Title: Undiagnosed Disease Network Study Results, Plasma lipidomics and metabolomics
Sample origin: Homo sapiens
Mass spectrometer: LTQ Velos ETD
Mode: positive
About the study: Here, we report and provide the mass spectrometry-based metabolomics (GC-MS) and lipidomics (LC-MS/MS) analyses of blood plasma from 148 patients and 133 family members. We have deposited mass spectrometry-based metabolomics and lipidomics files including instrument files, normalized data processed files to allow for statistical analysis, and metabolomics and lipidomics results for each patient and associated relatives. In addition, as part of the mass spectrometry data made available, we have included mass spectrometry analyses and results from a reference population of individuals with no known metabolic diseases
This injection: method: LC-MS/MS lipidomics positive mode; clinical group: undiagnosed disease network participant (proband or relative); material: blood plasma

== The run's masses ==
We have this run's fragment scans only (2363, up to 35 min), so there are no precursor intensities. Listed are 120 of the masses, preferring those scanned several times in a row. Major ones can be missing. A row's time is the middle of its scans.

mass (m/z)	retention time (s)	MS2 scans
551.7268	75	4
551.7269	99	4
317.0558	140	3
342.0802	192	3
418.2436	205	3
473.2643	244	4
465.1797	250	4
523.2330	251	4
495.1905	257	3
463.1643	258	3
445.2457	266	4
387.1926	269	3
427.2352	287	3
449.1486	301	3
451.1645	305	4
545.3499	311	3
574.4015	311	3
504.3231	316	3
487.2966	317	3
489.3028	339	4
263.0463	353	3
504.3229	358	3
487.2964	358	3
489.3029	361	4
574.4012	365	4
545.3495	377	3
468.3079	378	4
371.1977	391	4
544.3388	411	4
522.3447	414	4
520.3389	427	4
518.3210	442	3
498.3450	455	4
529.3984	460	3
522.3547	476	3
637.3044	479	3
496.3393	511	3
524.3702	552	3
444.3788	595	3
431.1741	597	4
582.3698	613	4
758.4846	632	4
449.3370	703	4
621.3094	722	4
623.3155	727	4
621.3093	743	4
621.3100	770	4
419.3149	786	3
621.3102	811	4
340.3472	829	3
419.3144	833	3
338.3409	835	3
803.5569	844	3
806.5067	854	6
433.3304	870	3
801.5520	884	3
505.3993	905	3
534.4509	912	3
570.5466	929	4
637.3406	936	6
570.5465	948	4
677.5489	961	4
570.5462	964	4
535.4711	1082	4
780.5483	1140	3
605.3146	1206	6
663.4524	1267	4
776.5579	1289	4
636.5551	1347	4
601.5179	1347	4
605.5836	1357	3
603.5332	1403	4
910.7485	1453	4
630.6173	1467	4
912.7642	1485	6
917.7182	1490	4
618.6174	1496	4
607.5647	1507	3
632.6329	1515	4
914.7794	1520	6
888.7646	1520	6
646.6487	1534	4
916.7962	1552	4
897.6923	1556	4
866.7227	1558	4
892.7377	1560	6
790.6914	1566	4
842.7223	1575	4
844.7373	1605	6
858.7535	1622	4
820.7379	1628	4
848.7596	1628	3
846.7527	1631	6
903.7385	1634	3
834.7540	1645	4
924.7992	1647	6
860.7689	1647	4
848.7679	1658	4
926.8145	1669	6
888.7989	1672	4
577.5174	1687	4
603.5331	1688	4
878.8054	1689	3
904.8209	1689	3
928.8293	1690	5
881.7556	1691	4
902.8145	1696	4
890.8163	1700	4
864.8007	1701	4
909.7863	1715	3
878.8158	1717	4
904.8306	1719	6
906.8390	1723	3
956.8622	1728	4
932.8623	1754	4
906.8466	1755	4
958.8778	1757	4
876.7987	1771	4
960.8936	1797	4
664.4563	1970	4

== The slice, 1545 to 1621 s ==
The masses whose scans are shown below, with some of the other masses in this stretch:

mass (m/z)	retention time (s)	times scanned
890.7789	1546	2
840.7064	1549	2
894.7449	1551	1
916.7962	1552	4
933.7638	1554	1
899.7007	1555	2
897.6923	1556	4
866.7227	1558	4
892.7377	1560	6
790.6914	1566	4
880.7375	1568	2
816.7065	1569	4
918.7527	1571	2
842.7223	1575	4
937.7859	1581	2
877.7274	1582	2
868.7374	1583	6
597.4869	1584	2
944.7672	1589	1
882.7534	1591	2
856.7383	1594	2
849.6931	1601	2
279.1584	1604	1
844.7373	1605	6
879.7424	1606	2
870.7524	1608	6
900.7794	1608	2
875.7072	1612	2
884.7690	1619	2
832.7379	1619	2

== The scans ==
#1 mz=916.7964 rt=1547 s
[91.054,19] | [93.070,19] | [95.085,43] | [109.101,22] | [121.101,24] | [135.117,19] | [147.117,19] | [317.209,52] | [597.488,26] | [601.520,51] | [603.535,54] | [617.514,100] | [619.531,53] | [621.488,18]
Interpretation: Best ion formula, uncertain: C57H106NO7+.
Assigned peaks:
  619.531 C39H71O5+
  617.514 C39H69O5+
  603.535 C39H71O4+
  601.520 C39H69O4+
  147.117 C11H15+
  135.117 C10H15+
  121.101 C9H13+
  109.101 C8H13+
  95.085 C7H11+
  93.070 C7H9+
  91.054 C7H7+

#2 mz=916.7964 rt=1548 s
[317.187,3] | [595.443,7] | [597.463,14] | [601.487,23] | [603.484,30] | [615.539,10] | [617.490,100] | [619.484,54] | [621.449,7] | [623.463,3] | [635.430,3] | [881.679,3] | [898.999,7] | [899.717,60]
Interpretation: Ion formula C57H106NO7+; adduct and structure open. This scan alone may not settle the call. Much of the strong signal is not assigned to this ion.

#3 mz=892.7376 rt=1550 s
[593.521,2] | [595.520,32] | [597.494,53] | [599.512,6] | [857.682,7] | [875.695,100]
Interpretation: Best ion formula, uncertain: C57H98NO6+. This scan alone may not settle the call.

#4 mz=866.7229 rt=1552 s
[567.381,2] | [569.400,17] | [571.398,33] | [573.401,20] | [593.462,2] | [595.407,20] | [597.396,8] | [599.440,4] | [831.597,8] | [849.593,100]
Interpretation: Best ion formula, uncertain: C55H96NO6+. Much of the strong signal is not assigned to this ion.

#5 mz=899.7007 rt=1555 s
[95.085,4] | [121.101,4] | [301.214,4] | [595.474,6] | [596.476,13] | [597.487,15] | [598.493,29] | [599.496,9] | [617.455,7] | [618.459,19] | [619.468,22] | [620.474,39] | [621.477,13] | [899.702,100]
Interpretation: Small ions: 121.101 C9H13+, 95.085 C7H11+.

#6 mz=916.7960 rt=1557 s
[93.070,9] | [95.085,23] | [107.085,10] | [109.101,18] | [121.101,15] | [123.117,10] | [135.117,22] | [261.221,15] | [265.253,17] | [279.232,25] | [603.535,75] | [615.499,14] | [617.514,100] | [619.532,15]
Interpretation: Best ion formula, uncertain: C57H106NO7+.
Assigned peaks:
  619.532 C39H71O5+
  617.514 C39H69O5+
  615.499 C39H67O5+
  603.535 C39H71O4+
  279.232 C18H31O2+
  265.253 C18H33O+
  261.221 C18H29O+
  135.117 C10H15+
  123.117 C9H15+
  121.101 C9H13+
  109.101 C8H13+
  107.085 C8H11+
  95.085 C7H11+
  93.070 C7H9+

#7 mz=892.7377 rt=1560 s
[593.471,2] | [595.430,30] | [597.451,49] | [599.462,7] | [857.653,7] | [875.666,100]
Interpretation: Best ion formula, uncertain: C57H98NO6+. Much of the strong signal is not assigned to this ion.

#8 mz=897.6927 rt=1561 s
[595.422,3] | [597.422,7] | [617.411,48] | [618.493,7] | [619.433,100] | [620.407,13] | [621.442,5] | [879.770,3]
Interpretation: Likely formula C57H94O6 ([M+Na]+, ion C57H94NaO6+). This scan alone may not settle the call. (p = 0.89).
Assigned peaks:
  619.433 C38H60NaO5+

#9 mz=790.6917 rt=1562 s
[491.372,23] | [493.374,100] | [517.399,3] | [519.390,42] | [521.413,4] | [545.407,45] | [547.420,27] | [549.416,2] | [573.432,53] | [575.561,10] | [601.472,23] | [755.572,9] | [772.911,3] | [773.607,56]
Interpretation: Best ion formula, uncertain: C49H92NO6+.

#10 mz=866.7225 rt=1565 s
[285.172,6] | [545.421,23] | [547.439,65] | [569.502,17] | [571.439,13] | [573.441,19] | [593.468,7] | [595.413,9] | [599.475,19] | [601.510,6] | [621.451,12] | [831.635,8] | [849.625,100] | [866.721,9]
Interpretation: Best ion formula, uncertain: C55H96NO6+.

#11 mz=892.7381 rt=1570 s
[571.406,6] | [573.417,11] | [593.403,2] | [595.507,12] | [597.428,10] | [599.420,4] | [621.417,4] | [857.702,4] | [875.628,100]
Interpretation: Comes out with scan 8, and together they fit one molecule, C57H94O6, as [M+Na]+ there and [M+NH4]+ here. The ion is then C57H98NO6+.

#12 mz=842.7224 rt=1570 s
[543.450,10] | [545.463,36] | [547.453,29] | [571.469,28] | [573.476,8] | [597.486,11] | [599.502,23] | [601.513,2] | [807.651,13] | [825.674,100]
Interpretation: Best ion formula, uncertain: C53H96NO6+. Much of the strong signal is not assigned to this ion.

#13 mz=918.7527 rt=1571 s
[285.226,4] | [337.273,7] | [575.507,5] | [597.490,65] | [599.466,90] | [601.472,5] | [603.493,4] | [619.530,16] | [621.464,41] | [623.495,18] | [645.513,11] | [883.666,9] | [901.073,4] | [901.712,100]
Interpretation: Ion formula C59H100NO6+; adduct and structure open. (p = 0.98).
Assigned peaks:
  645.513 C43H67NO3+•
  619.530 C39H71O5+
  599.466 C38H63O5+
  337.273 C21H37O3+

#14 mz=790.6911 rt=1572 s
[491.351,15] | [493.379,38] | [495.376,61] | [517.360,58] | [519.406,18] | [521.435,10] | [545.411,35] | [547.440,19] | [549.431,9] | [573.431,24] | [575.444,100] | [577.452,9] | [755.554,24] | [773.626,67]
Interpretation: Best ion formula, uncertain: C49H92NO6+. Much of the strong signal is not assigned to this ion.

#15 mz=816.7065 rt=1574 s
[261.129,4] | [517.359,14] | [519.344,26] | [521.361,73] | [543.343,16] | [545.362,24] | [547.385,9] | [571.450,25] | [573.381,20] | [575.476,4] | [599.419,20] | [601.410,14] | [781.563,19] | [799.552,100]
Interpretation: Best ion formula, uncertain: C51H94NO6+. Much of the strong signal is not assigned to this ion.

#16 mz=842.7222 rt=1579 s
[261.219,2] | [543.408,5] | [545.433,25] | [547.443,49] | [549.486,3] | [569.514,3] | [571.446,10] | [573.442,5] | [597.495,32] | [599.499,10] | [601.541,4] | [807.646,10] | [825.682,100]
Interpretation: Best ion formula, uncertain: C53H96NO6+.

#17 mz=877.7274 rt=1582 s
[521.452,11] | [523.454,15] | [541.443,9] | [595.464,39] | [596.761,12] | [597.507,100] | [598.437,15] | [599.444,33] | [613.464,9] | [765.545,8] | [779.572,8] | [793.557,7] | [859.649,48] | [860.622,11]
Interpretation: Best ion formula, uncertain: C57H97O6+.

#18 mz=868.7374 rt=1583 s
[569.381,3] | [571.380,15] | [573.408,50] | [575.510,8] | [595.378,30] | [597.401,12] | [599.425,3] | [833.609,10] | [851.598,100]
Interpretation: Best ion formula, uncertain: C55H98NO6+. Much of the strong signal is not assigned to this ion.

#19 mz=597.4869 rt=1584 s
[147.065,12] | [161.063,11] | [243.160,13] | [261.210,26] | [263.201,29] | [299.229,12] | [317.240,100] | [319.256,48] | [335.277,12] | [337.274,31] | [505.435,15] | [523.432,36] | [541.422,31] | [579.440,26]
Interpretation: Best ion formula, uncertain: C39H65O4+. Much of the strong signal is not assigned to this ion.

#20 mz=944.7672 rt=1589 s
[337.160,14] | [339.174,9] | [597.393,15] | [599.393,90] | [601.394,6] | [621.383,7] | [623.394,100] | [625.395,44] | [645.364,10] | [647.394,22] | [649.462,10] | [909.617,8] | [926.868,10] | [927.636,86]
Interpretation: Best ion formula, uncertain: C61H102NO6+. Much of the strong signal is not assigned to this ion.

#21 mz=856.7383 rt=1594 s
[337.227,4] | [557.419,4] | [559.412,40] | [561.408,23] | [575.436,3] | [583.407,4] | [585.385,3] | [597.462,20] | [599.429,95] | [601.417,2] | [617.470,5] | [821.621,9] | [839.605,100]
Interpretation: Best ion formula, uncertain: C54H98NO6+. This scan alone may not settle the call. Much of the strong signal is not assigned to this ion.

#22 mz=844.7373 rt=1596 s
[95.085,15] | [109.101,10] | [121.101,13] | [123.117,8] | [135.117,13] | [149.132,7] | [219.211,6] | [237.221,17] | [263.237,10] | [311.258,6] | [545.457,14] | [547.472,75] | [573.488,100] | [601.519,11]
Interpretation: [M+NH4]+ of TG 50:4, C53H94O6 (rule-based lipid annotation). Only the total of carbons and double bonds is known.
Assigned peaks:
  601.519 C39H69O4+
  573.488 C37H65O4+
  547.472 C35H63O4+
  545.457 C35H61O4+
  311.258 C19H35O3+
  263.237 C18H31O+
  237.221 C16H29O+
  219.211 C16H27+
  149.132 C11H17+
  135.117 C10H15+
  123.117 C9H15+
  121.101 C9H13+
  109.101 C8H13+
  95.085 C7H11+

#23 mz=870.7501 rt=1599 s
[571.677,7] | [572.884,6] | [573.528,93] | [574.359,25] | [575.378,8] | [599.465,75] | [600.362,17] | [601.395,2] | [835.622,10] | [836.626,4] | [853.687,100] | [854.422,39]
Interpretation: Ion formula C55H100NO6+; adduct and structure open. This scan alone may not settle the call. Much of the strong signal is not assigned to this ion.

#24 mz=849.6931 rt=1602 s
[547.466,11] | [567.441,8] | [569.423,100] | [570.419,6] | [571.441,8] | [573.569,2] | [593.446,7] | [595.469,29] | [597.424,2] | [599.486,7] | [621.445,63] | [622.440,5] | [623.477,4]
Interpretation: Comes out with scan 22, and the two masses fit one molecule, C53H94O6, as [M+NH4]+ there and [M+Na]+ here. So this ion is probably C53H94NaO6+.

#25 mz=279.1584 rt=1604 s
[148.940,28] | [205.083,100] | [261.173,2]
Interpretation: Best ion formula, uncertain: C16H23O4+. Much of the strong signal is not assigned to this ion.

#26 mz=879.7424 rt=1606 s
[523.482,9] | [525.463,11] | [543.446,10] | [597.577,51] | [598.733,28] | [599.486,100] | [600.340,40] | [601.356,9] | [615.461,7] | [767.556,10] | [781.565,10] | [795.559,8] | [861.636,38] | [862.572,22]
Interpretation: Ion formula C57H99O6+; adduct and structure open. This scan alone may not settle the call. Much of the strong signal is not assigned to this ion.

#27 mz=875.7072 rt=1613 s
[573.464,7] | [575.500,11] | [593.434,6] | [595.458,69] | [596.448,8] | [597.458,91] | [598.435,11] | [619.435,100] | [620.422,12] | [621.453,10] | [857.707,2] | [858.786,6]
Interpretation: Ion formula C55H96NaO6+; adduct and structure open. This scan alone may not settle the call.

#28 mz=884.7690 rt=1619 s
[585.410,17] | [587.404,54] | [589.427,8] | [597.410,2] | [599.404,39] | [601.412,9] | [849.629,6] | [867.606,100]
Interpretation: Best ion formula, uncertain: C56H102NO6+. Much of the strong signal is not assigned to this ion.

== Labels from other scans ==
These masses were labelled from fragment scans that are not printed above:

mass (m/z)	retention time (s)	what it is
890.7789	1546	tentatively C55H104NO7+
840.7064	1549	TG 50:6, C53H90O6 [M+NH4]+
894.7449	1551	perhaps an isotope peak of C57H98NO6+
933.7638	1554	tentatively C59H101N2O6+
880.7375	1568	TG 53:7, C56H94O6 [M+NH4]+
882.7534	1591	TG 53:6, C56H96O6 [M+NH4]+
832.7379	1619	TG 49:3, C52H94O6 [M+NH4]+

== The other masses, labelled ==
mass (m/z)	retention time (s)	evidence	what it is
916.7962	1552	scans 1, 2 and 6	tentatively C57H106NO7+
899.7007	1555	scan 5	unassigned
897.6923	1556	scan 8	probably C57H94O6 [M+Na]+
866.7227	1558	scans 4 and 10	tentatively C55H96NO6+ (the spectrum may be mixed)
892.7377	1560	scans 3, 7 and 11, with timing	probably [M+NH4]+ of the molecule that gives 897.6923 (C57H94O6)
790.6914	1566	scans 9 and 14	tentatively C49H92NO6+
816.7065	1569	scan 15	tentatively C51H94NO6+ (the spectrum may be mixed)
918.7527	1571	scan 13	C59H100NO6+
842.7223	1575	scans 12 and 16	tentatively C53H96NO6+ (the spectrum may be mixed)
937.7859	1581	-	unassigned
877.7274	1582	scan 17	tentatively C57H97O6+
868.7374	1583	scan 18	tentatively C55H98NO6+ (the spectrum may be mixed)
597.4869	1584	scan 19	tentatively C39H65O4+ (the spectrum may be mixed)
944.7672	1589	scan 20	tentatively C61H102NO6+ (the spectrum may be mixed)
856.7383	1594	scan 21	tentatively C54H98NO6+ (the spectrum may be mixed)
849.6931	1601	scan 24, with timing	probably [M+Na]+ of the molecule that gives 844.7373 (TG 50:4)
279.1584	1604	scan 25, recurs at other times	tentatively C16H23O4+ (the spectrum may be mixed) (perhaps background, or a peak's tail)
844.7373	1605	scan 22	TG 50:4, C53H94O6 [M+NH4]+
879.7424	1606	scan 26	probably C57H99O6+ (the spectrum may be mixed)
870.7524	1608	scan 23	probably C55H100NO6+ (the spectrum may be mixed)
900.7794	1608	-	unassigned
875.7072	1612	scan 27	probably C55H96NaO6+
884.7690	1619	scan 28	tentatively C56H102NO6+ (the spectrum may be mixed)

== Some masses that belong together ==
- At 1556 s, 2 masses probably come from one molecule, C57H94O6: 897.6923 [M+Na]+ and 892.7377 [M+NH4]+.
- At 1605 s, 2 masses probably come from one molecule, TG 50:4 (C53H94O6): 844.7373 [M+NH4]+ and 849.6931 [M+Na]+.